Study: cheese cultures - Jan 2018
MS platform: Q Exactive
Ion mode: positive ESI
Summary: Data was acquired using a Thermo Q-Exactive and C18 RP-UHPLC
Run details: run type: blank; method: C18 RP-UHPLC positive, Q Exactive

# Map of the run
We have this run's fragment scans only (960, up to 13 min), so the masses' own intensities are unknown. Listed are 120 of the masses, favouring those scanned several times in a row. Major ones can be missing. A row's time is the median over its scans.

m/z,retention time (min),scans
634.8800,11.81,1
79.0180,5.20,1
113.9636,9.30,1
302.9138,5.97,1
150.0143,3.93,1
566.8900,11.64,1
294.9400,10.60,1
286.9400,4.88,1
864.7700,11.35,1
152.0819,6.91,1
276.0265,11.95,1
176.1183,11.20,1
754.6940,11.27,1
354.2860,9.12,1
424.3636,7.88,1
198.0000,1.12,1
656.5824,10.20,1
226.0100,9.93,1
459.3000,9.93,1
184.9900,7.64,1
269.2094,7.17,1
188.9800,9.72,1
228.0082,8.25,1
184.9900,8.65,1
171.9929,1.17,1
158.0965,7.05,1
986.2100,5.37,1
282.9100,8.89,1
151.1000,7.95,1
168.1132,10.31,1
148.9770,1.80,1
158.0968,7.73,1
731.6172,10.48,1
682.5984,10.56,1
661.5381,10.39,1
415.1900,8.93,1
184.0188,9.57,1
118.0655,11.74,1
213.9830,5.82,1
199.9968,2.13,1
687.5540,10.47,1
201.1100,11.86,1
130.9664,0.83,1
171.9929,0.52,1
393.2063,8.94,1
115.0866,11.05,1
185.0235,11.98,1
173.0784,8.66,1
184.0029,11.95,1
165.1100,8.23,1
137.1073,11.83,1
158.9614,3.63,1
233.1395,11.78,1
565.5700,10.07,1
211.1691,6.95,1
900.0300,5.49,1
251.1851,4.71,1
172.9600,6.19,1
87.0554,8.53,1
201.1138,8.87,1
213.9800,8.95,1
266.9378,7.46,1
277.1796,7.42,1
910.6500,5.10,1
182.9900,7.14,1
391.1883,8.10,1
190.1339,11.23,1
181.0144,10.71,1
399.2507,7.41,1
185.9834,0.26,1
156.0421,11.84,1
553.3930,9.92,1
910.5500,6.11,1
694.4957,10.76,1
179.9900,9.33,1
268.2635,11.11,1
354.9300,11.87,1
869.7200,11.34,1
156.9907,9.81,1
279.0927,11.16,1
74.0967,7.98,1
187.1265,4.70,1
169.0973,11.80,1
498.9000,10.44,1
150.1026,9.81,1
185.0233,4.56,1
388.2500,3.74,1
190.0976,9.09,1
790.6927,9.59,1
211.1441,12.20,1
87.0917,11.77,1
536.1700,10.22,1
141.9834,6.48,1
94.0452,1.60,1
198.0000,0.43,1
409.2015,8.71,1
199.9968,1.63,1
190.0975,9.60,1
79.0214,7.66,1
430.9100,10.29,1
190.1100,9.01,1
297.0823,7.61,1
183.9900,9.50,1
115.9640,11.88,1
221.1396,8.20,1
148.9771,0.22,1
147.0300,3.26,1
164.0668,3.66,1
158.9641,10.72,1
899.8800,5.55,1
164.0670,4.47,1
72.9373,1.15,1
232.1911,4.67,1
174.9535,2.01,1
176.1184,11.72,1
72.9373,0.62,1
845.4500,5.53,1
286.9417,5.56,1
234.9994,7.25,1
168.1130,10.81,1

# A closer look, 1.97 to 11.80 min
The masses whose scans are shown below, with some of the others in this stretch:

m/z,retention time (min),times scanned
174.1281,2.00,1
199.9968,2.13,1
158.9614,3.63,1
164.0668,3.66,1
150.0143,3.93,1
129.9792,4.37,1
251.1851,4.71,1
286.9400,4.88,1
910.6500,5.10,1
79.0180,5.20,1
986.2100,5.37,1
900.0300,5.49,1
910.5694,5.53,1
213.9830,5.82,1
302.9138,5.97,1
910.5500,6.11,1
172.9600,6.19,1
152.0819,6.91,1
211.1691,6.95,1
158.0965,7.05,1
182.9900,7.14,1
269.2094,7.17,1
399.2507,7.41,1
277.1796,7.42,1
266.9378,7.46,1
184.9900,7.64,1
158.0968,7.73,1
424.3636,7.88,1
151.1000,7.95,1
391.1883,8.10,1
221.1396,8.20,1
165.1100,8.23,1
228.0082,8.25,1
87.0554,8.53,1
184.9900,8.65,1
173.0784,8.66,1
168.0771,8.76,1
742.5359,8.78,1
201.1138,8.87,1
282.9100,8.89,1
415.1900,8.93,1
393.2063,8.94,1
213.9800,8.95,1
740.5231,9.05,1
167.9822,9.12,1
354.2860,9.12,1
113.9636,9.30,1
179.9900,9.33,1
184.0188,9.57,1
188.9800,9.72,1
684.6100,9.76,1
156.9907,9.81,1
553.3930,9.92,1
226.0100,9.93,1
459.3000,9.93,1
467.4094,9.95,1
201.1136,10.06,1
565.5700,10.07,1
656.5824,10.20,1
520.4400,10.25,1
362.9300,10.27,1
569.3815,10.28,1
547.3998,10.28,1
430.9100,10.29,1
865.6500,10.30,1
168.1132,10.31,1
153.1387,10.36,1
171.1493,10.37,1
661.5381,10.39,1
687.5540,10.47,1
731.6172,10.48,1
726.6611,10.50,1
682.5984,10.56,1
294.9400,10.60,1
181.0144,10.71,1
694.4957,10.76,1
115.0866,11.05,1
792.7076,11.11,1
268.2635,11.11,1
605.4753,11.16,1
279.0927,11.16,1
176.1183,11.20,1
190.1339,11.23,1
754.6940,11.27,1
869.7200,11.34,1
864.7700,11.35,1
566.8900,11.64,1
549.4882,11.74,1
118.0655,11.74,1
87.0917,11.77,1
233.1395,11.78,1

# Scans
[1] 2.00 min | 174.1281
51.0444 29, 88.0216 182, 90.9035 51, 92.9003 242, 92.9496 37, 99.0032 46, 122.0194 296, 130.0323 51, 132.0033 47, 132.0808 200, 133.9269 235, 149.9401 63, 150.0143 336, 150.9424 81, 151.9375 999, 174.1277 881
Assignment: Best ion formula, uncertain: C12H16N+. This spectrum alone may not be enough to confirm it. Some main peaks are unassigned, so the spectrum may be mixed.

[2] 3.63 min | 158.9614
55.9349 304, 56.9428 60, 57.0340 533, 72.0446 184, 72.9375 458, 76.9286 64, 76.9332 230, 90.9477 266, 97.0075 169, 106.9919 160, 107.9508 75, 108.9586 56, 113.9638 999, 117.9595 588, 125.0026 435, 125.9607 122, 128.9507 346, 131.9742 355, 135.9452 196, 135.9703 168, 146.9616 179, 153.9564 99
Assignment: Reads as salt cluster ion. Estimated probability 0.96.

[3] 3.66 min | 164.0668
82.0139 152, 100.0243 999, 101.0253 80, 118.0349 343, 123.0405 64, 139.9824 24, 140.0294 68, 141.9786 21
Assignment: Likely magnesium adduct ion: MgC6H10N3O+. Estimated probability 0.56.

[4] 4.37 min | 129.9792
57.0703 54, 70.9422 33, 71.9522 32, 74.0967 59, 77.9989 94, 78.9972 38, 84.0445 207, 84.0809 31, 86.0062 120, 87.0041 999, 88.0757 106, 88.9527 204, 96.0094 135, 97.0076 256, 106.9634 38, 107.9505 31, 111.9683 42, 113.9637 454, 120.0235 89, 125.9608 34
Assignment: Formula: undetermined. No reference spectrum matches.

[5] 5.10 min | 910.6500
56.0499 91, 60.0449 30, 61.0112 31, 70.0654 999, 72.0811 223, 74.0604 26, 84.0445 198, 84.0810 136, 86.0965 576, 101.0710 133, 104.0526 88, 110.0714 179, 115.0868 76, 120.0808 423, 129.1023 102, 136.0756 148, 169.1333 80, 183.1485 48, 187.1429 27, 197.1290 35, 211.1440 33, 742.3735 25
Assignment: By mass alone: 169.1333 C9H17N2O+, 136.0756 C8H10NO+, 129.1023 C6H13N2O+, 120.0808 C8H10N+, 115.0868 C5H11N2O+, 110.0714 C5H8N3+, 101.0710 C4H9N2O+, 86.0965 C5H12N+, 84.0810 C5H10N+, 84.0445 C4H6NO+, 72.0811 C4H10N+, 70.0654 C4H8N+, 56.0499 C3H6N+. Commonly read as 120.0808 (phenylalanine immonium), 110.0714 (histidine immonium), 86.0965 (leucine or isoleucine immonium), though other structures fit. Formula: undetermined. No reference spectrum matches.

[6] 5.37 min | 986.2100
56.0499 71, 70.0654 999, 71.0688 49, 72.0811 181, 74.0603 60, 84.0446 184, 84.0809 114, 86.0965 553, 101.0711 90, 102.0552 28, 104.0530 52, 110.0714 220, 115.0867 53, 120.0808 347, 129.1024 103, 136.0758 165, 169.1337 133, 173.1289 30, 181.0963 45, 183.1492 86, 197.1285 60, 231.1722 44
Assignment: By mass alone: 169.1337 C9H17N2O+, 136.0758 C8H10NO+, 129.1024 C6H13N2O+, 120.0808 C8H10N+, 115.0867 C5H11N2O+, 110.0714 C5H8N3+, 101.0711 C4H9N2O+, 86.0965 C5H12N+, 84.0809 C5H10N+, 84.0446 C4H6NO+, 74.0603 C3H8NO+, 72.0811 C4H10N+, 70.0654 C4H8N+, 56.0499 C3H6N+. Commonly read as 136.0758 (tyrosine immonium), 120.0808 (phenylalanine immonium), 110.0714 (histidine immonium), though other structures fit. Formula: undetermined. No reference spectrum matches.

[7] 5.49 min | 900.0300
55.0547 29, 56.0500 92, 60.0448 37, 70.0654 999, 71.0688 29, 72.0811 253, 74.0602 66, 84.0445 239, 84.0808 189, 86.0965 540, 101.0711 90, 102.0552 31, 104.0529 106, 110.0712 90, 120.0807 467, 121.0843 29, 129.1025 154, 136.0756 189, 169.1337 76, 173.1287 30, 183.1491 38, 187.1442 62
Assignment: By mass alone: 169.1337 C9H17N2O+, 136.0756 C8H10NO+, 129.1025 C6H13N2O+, 120.0807 C8H10N+, 110.0712 C5H8N3+, 101.0711 C4H9N2O+, 86.0965 C5H12N+, 84.0808 C5H10N+, 84.0445 C4H6NO+, 74.0602 C3H8NO+, 72.0811 C4H10N+, 70.0654 C4H8N+, 56.0500 C3H6N+. Commonly read as 136.0756 (tyrosine immonium), 120.0807 (phenylalanine immonium), 86.0965 (leucine or isoleucine immonium), though other structures fit. Formula: undetermined. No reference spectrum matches.

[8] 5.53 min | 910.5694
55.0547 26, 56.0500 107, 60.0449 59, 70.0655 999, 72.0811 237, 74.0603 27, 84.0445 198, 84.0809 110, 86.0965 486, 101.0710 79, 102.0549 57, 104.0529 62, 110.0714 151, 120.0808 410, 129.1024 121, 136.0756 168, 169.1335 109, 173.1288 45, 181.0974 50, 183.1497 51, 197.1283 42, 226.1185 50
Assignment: By mass alone: 169.1335 C9H17N2O+, 136.0756 C8H10NO+, 129.1024 C6H13N2O+, 120.0808 C8H10N+, 110.0714 C5H8N3+, 102.0549 C4H8NO2+, 101.0710 C4H9N2O+, 86.0965 C5H12N+, 84.0809 C5H10N+, 84.0445 C4H6NO+, 72.0811 C4H10N+, 70.0655 C4H8N+, 60.0449 C2H6NO+, 56.0500 C3H6N+. Commonly read as 136.0756 (tyrosine immonium), 120.0808 (phenylalanine immonium), 110.0714 (histidine immonium), though other structures fit. Formula: undetermined. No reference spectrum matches.

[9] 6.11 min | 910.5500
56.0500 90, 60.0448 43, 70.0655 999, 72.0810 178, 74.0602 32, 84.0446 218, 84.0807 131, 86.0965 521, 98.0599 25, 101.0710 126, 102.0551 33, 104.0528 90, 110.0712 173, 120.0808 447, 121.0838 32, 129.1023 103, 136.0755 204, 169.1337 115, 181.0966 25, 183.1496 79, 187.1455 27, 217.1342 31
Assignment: By mass alone: 169.1337 C9H17N2O+, 136.0755 C8H10NO+, 129.1023 C6H13N2O+, 120.0808 C8H10N+, 110.0712 C5H8N3+, 101.0710 C4H9N2O+, 86.0965 C5H12N+, 84.0807 C5H10N+, 84.0446 C4H6NO+, 72.0810 C4H10N+, 70.0655 C4H8N+, 56.0500 C3H6N+. Commonly read as 136.0755 (tyrosine immonium), 120.0808 (phenylalanine immonium), 110.0712 (histidine immonium), though other structures fit. Formula: undetermined. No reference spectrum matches.

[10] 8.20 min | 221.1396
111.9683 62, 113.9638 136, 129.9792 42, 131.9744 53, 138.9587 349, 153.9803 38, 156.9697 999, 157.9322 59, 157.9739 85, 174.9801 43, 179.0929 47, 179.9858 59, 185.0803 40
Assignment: Reads as inorganic or metal-containing ion. Estimated probability 0.80.

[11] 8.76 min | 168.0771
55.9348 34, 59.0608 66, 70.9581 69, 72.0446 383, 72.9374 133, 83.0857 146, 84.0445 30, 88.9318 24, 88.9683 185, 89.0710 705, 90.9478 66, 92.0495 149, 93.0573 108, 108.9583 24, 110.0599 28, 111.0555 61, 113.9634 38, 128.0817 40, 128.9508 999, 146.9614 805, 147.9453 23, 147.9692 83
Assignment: Best ion formula, uncertain: C7H10N3O2+. This spectrum alone may not be enough to confirm it. Some main peaks are unassigned, so the spectrum may be mixed.

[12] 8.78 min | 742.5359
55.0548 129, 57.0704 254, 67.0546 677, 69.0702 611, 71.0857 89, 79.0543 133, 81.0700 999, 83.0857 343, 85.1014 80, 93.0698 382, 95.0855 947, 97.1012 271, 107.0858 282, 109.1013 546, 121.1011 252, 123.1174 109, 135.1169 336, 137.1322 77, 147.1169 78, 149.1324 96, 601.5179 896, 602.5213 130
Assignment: The ion is C41H77NO8P+. Estimated probability 0.99. Likely class: Glycerophospholipids.
Assigned peaks: 601.5179 = C39H69O4+ (C2H8NO4P lost); 149.1324 = C11H17+; 147.1169 = C11H15+; 137.1322 = C10H17+; 135.1169 = C10H15+; 123.1174 = C9H15+; 121.1011 = C9H13+; 109.1013 = C8H13+; 107.0858 = C8H11+; 97.1012 = C7H13+; 95.0855 = C7H11+; 93.0698 = C7H9+; 85.1014 = C6H13+; 83.0857 = C6H11+; 81.0700 = C6H9+; 79.0543 = C6H7+; 71.0857 = C5H11+; 69.0702 = C5H9+; 67.0546 = C5H7+; 57.0704 = C4H9+; 55.0548 = C4H7+

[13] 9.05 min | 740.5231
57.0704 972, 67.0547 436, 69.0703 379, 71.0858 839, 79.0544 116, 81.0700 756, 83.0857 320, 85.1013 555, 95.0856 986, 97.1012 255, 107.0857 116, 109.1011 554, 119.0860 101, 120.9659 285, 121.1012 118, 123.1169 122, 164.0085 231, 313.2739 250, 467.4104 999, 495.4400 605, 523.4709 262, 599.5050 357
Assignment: phosphatidylethanolamine; PE 36:4; C41H74NO8P; [M+H]+. Sum composition; the individual chains are not resolved.
Assigned peaks: 599.5050 = C39H67O4+ (C2H8NO4P lost); 523.4709 = C33H63O4+; 495.4400 = C31H59O4+; 467.4104 = C29H55O4+; 313.2739 = C19H37O3+; 123.1169 = C9H15+; 121.1012 = C9H13+; 119.0860 = C9H11+; 109.1011 = C8H13+; 107.0857 = C8H11+; 97.1012 = C7H13+; 95.0856 = C7H11+; 85.1013 = C6H13+; 83.0857 = C6H11+; 81.0700 = C6H9+; 79.0544 = C6H7+; 71.0858 = C5H11+; 69.0703 = C5H9+; 67.0547 = C5H7+; 57.0704 = C4H9+

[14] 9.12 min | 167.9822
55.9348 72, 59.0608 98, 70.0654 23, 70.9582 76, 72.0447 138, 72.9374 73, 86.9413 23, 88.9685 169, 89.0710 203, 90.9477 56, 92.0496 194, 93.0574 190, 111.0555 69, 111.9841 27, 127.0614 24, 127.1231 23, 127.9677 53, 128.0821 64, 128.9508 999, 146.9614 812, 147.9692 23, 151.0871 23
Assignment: Reads as inorganic or metal-containing ion. Estimated probability 0.80.

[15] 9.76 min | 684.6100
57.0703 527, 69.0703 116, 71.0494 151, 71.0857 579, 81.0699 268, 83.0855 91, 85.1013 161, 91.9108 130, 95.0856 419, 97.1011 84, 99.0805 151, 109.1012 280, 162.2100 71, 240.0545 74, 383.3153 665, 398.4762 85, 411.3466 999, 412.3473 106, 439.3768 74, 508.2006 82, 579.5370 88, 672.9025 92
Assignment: By mass alone: 109.1012 C8H13+, 99.0805 C6H11O+, 97.1011 C7H13+, 95.0856 C7H11+, 85.1013 C6H13+, 83.0855 C6H11+, 81.0699 C6H9+, 71.0857 C5H11+, 71.0494 C4H7O+, 69.0703 C5H9+, 57.0703 C4H9+. Formula: undetermined. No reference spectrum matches.

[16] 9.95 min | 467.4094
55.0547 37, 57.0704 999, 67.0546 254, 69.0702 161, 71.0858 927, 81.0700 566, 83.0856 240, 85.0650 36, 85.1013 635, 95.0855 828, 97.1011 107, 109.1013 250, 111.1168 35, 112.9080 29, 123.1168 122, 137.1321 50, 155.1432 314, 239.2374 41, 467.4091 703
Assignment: The ion is C29H55O4+. Estimated probability 1.00. Likely class: Glycerolipids.
Assigned peaks: 467.4091 = C29H55O4+ precursor; 239.2374 = C16H31O+; 155.1432 = C10H19O+; 137.1321 = C10H17+; 123.1168 = C9H15+; 109.1013 = C8H13+; 97.1011 = C7H13+; 95.0855 = C7H11+; 85.1013 = C6H13+; 83.0856 = C6H11+; 81.0700 = C6H9+; 71.0858 = C5H11+; 69.0702 = C5H9+; 67.0546 = C5H7+; 57.0704 = C4H9+

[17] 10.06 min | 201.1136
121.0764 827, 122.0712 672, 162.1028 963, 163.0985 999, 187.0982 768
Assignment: Likely formula C11H12N4 ([M+H]+, ion C11H13N4+). Estimated probability 0.77.
Assigned peaks: 187.0982 = C10H11N4+ (CH2 lost); 163.0985 = C8H11N4+ (C3H2 lost); 162.1028 = C9H12N3+ (C2HN lost); 122.0712 = C6H8N3+ (C5H5N lost); 121.0764 = C7H9N2+ (C4H4N2 lost)
Structure candidates, most likely first: 0.18 1-[(4-amino-2-methylpyrimidin-5-yl)methyl]pyridinium, Cc1ncc(C[n+]2ccccc2)c(N)n1 as [M]+; 0.04 6-N-(pyridin-2-ylmethyl)pyridine-2,6-diamine, Nc1cccc(NCc2ccccn2)n1 as [M+H]+; 0.78 not listed

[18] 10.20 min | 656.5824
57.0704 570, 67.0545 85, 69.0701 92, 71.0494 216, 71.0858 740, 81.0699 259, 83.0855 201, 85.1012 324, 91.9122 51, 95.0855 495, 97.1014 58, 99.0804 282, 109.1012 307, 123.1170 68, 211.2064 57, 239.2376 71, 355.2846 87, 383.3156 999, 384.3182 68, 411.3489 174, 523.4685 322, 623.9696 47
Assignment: Likely formula C39H74O6 ([M+NH4]+, ion C39H78NO6+). Estimated probability 0.98. Likely class: Glycerolipids.
Assigned peaks: 383.3156 = C23H43O4+; 355.2846 = C21H39O4+; 239.2376 = C16H31O+; 211.2064 = C14H27O+; 123.1170 = C9H15+; 109.1012 = C8H13+; 99.0804 = C6H11O+; 97.1014 = C7H13+; 95.0855 = C7H11+; 85.1012 = C6H13+; 83.0855 = C6H11+; 81.0699 = C6H9+; 71.0858 = C5H11+; 71.0494 = C4H7O+; 69.0701 = C5H9+; 67.0545 = C5H7+; 57.0704 = C4H9+

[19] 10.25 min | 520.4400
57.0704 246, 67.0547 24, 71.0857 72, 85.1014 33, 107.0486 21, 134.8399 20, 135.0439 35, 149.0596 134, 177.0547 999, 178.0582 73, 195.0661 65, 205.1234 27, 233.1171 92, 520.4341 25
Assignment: Ranked ion formulas (unconfirmed): C29H62NO4S+, score 0.89. If C29H62NO4S+: peaks explained: 71.0857 C5H11+, 57.0704 C4H9+. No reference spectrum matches.

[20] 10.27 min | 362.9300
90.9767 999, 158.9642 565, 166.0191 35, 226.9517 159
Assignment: Reads as salt cluster ion. Estimated probability 0.97.

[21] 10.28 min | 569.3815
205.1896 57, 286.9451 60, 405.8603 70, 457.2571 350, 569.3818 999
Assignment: Likely formula C33H54O6 ([M+Na]+, ion C33H54NaO6+). Estimated probability 0.89.
Assigned peaks: 569.3818 = C33H54NaO6+ precursor; 457.2571 = C25H38NaO6+ (C8H16 lost)
Structure candidates for C33H54O6 [M+Na]+, most likely first: 0.36 Tris(2-ethylhexyl)trimellitate, CCCCC(CC)COC(=O)c1ccc(C(=O)OCC(CC)CCCC)c(C(=O)OCC(CC)CCCC)c1; 0.12 trioctyl benzene-1,2,4-tricarboxylate, CCCCCCCCOC(=O)c1ccc(C(=O)OCCCCCCCC)c(C(=O)OCCCCCCCC)c1; 0.11 trioctan-2-yl benzene-1,2,4-tricarboxylate, CCCCCCC(C)OC(=O)c1ccc(C(=O)OC(C)CCCCCC)c(C(=O)OC(C)CCCCCC)c1; 0.06 tris(6-methylheptyl) benzene-1,2,4-tricarboxylate, CC(C)CCCCCOC(=O)c1ccc(C(=O)OCCCCCC(C)C)c(C(=O)OCCCCCC(C)C)c1; 0.04 trioctan-3-yl benzene-1,2,4-tricarboxylate, CCCCCC(CC)OC(=O)c1ccc(C(=O)OC(CC)CCCCC)c(C(=O)OC(CC)CCCCC)c1; 0.31 not listed

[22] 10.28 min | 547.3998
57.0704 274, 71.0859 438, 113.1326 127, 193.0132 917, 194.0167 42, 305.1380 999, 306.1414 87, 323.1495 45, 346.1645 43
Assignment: Comes out with scan 21, and the two masses fit one molecule, C33H54O6, as [M+Na]+ there and [M+H]+ here. The ion is then C33H55O6+.
Assigned peaks: 323.1495 = C17H23O6+; 305.1380 = C17H21O5+; 193.0132 = C9H5O5+; 113.1326 = C8H17+; 71.0859 = C5H11+; 57.0704 = C4H9+

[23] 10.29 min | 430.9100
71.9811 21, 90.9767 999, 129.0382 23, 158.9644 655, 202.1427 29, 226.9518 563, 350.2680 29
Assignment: Reads as salt cluster ion. Estimated probability 0.80.

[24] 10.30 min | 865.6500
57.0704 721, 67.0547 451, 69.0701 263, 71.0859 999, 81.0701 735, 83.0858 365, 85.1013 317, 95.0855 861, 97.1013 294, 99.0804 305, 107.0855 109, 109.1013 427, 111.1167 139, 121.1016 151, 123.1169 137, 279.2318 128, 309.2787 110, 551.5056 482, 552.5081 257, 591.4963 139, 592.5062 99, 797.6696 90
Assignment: By mass alone: 123.1169 C9H15+, 121.1016 C9H13+, 111.1167 C8H15+, 109.1013 C8H13+, 107.0855 C8H11+, 99.0804 C6H11O+, 97.1013 C7H13+, 95.0855 C7H11+, 85.1013 C6H13+, 83.0858 C6H11+, 81.0701 C6H9+, 71.0859 C5H11+, 69.0701 C5H9+, 67.0547 C5H7+, 57.0704 C4H9+. Formula: undetermined. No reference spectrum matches.

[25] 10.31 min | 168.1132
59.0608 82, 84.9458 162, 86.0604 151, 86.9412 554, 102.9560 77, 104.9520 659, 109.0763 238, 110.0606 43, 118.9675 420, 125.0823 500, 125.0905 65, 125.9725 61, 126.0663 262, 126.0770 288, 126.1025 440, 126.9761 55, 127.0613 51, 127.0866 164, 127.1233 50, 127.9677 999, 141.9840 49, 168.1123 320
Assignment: The ion is C8H14N3O+. Another ion of the same compound would help confirm this. Some main peaks are unassigned, so the spectrum may be mixed.

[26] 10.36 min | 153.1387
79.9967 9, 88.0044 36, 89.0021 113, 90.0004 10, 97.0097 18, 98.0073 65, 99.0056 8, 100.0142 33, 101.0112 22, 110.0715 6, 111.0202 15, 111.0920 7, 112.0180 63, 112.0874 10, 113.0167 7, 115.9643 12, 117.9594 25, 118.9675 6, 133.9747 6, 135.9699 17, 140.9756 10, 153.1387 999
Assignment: The ion is C9H17N2+. Another ion of the same compound would help confirm this.

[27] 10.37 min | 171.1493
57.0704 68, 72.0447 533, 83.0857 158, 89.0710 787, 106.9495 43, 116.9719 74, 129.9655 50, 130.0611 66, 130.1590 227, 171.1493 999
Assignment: Tentatively 3-Cyclohexyl-1,1-dimethylurea, CN(C)C(=O)NC1CCCCC1 (C9H18N2O, [M+H]+). Estimated probability 0.54.
Assigned peaks: 171.1493 = C9H19N2O+ precursor; 89.0710 = C3H9N2O+ (C6H10 lost); 83.0857 = C6H11+ (C3H8N2O lost); 72.0447 = C3H6NO+ (C6H13N lost); 57.0704 = C4H9+ (C5H10N2O lost)
Structure candidates for C9H18N2O [M+H]+, most likely first: 0.54 3-Cyclohexyl-1,1-dimethylurea, CN(C)C(=O)NC1CCCCC1; 0.46 not listed

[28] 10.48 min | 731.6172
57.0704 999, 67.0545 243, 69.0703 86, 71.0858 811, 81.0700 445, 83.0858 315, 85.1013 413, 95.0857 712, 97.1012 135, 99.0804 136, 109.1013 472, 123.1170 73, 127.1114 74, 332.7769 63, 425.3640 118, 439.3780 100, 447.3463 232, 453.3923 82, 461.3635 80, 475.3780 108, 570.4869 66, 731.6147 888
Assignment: Best ion formula, uncertain: C44H84NaO6+.
Assigned peaks: 731.6147 = C44H84NaO6+ precursor; 447.3463 = C26H48NaO4+; 439.3780 = C27H51O4+; 425.3640 = C26H49O4+; 127.1114 = C8H15O+; 123.1170 = C9H15+; 109.1013 = C8H13+; 99.0804 = C6H11O+; 97.1012 = C7H13+; 95.0857 = C7H11+; 85.1013 = C6H13+; 83.0858 = C6H11+; 81.0700 = C6H9+; 71.0858 = C5H11+; 69.0703 = C5H9+; 67.0545 = C5H7+; 57.0704 = C4H9+

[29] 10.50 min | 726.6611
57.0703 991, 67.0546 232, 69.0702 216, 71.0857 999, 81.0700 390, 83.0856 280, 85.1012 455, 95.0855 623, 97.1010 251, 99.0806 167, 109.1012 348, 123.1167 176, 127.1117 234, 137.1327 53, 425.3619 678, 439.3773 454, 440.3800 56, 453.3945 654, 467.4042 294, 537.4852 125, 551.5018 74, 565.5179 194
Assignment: Level 3: TG 41:0 | C44H84O6 | [M+NH4]+.
Assigned peaks: 565.5179 = C36H69O4+ (C8H19NO2 lost); 551.5018 = C35H67O4+ (C9H21NO2 lost); 453.3945 = C28H53O4+; 439.3773 = C27H51O4+; 425.3619 = C26H49O4+; 137.1327 = C10H17+; 127.1117 = C8H15O+; 123.1167 = C9H15+; 109.1012 = C8H13+; 99.0806 = C6H11O+; 97.1010 = C7H13+; 95.0855 = C7H11+; 85.1012 = C6H13+; 83.0856 = C6H11+; 81.0700 = C6H9+; 71.0857 = C5H11+; 69.0702 = C5H9+; 67.0546 = C5H7+; 57.0703 = C4H9+

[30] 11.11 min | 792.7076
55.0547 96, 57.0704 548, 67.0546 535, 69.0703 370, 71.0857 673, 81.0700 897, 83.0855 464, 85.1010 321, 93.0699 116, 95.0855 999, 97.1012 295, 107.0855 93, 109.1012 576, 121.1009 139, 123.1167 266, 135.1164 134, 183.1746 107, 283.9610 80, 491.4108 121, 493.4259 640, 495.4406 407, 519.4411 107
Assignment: Best ion formula, uncertain: C49H94NO6+.
Assigned peaks: 519.4411 = C33H59O4+; 495.4406 = C31H59O4+; 493.4259 = C31H57O4+; 491.4108 = C31H55O4+; 183.1746 = C12H23O+; 135.1164 = C10H15+; 123.1167 = C9H15+; 121.1009 = C9H13+; 109.1012 = C8H13+; 107.0855 = C8H11+; 97.1012 = C7H13+; 95.0855 = C7H11+; 93.0699 = C7H9+; 85.1010 = C6H13+; 83.0855 = C6H11+; 81.0700 = C6H9+; 71.0857 = C5H11+; 69.0703 = C5H9+; 67.0546 = C5H7+; 57.0704 = C4H9+; 55.0547 = C4H7+

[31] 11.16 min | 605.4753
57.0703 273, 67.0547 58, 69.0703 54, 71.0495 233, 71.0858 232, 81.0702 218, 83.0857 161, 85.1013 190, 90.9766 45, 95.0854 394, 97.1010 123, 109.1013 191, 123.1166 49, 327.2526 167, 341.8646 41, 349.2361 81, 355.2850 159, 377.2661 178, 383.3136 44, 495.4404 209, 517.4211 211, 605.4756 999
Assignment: Likely formula C35H66O6 ([M+Na]+, ion C35H66NaO6+). Estimated probability 0.99. Likely class: Glycerolipids.
Assigned peaks: 605.4756 = C35H66NaO6+ precursor; 517.4211 = C31H58NaO4+ (C4H8O2 lost); 383.3136 = C21H44NaO4+; 377.2661 = C21H38NaO4+; 355.2850 = C21H39O4+; 349.2361 = C19H34NaO4+; 327.2526 = C19H35O4+; 123.1166 = C9H15+; 109.1013 = C8H13+; 97.1010 = C7H13+; 95.0854 = C7H11+; 85.1013 = C6H13+; 83.0857 = C6H11+; 81.0702 = C6H9+; 71.0858 = C5H11+; 71.0495 = C4H7O+; 69.0703 = C5H9+; 67.0547 = C5H7+; 57.0703 = C4H9+

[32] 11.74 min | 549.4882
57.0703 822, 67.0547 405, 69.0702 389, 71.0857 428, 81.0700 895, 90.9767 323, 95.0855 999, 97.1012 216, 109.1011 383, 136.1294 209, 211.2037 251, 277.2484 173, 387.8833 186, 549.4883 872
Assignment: Likely formula C35H66O5 ([M+H-H2O]+, ion C35H65O4+). Estimated probability 0.93. Likely class: Glycerolipids.
Assigned peaks: 549.4883 = C35H65O4+ precursor; 109.1011 = C8H13+; 97.1012 = C7H13+; 95.0855 = C7H11+; 81.0700 = C6H9+; 71.0857 = C5H11+; 69.0702 = C5H9+; 67.0547 = C5H7+; 57.0703 = C4H9+

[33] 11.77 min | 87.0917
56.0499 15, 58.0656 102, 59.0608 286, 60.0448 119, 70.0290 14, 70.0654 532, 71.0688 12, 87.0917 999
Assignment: Likely formula C4H10N2 ([M+H]+, ion C4H11N2+). Estimated probability 0.88.
Assigned peaks: 87.0917 = C4H11N2+ precursor; 70.0654 = C4H8N+ (NH3 lost); 59.0608 = C2H7N2+ (C2H4 lost); 58.0656 = C3H8N+ (CH3N lost)
Structure candidates for C4H10N2 [M+H]+, most likely first: 0.40 Piperazine, C1CNCCN1; 0.05 2-methylazetidin-2-amine, CC1(N)CCN1; 0.04 pyrrolidin-3-amine, NC1CCNC1; 0.51 not listed

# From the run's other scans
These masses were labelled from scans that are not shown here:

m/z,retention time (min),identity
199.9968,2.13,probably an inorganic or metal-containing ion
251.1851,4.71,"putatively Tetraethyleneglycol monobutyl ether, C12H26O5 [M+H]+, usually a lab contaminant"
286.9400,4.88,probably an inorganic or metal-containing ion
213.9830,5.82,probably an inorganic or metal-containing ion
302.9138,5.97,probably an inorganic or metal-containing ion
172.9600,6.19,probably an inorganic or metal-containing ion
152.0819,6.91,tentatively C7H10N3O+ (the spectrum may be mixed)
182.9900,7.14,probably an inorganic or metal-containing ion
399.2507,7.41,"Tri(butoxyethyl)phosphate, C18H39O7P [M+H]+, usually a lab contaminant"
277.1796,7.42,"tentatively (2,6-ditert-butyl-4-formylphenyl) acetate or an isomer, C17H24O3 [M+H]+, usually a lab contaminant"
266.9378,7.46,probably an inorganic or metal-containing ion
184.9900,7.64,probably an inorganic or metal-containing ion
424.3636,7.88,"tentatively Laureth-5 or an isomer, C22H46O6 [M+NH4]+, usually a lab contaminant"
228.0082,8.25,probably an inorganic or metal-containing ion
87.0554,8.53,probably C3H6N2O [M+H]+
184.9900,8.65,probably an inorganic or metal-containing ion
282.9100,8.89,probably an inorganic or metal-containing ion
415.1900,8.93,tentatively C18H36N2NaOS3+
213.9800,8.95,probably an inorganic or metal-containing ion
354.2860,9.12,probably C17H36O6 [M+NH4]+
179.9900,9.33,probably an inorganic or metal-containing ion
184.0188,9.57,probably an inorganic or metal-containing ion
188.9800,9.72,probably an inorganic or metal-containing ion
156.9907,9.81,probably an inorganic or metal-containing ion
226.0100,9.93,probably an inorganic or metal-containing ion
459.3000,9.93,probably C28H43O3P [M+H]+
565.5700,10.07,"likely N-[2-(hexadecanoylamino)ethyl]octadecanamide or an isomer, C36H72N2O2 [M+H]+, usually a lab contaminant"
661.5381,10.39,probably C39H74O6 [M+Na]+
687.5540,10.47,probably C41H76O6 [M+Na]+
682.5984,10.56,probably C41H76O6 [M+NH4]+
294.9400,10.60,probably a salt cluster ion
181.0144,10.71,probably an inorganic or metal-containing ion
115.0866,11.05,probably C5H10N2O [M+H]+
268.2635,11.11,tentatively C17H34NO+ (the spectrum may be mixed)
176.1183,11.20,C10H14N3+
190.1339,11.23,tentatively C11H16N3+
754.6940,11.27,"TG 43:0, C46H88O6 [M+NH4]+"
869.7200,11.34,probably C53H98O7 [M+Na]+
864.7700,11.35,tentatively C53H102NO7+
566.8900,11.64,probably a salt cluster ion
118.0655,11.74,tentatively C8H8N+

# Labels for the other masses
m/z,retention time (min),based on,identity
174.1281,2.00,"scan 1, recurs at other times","tentatively C12H16N+ (the spectrum may be mixed) (perhaps background, or a peak's tail)"
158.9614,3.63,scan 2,probably a salt cluster ion
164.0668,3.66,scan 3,probably a magnesium adduct ion
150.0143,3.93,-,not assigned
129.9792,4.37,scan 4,not assigned
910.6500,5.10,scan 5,not assigned
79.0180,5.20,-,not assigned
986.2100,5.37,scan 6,not assigned
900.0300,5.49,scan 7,not assigned
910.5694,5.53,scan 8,not assigned
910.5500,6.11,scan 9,not assigned
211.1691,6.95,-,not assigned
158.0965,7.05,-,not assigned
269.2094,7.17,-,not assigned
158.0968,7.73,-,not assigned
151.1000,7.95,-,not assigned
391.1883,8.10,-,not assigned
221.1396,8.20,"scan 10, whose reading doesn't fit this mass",not assigned
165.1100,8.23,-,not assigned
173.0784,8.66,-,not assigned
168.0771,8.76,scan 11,tentatively C7H10N3O2+ (the spectrum may be mixed)
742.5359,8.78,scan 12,C41H77NO8P+
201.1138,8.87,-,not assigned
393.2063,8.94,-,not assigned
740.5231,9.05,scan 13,"PE 36:4, C41H74NO8P [M+H]+"
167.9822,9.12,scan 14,probably an inorganic or metal-containing ion
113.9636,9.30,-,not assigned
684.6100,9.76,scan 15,not assigned
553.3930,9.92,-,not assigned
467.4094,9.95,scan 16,C29H55O4+
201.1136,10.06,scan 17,probably C11H12N4 [M+H]+
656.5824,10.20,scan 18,probably C39H74O6 [M+NH4]+
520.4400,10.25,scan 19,not assigned
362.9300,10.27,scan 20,probably a salt cluster ion
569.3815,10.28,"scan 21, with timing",probably [M+Na]+ of the molecule that gives 547.3998 (C33H54O6)
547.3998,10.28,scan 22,probably C33H54O6 [M+H]+
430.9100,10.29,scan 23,probably a salt cluster ion
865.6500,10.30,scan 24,not assigned
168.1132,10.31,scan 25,probably C8H14N3O+ (the spectrum may be mixed)
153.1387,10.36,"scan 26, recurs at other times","probably C9H17N2+ (perhaps background, or a peak's tail)"
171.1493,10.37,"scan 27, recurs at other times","tentatively 3-Cyclohexyl-1,1-dimethylurea, C9H18N2O [M+H]+ (perhaps background, or a peak's tail)"
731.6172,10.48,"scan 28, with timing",probably [M+Na]+ of the molecule that gives 726.6611 (TG 41:0)
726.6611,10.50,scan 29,"TG 41:0, C44H84O6 [M+NH4]+"
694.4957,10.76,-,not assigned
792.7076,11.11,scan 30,tentatively C49H94NO6+
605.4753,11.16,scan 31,probably C35H66O6 [M+Na]+
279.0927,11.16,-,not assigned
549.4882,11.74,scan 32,probably C35H66O5 [M+H-H2O]+
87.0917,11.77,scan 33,probably C4H10N2 [M+H]+
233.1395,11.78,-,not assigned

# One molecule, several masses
- At 10.28 min, 2 masses probably come from one molecule, C33H54O6: 547.3998 [M+H]+ and 569.3815 [M+Na]+.
- At 10.50 min, 2 masses probably come from one molecule, TG 41:0 (C44H84O6): 726.6611 [M+NH4]+ and 731.6172 [M+Na]+.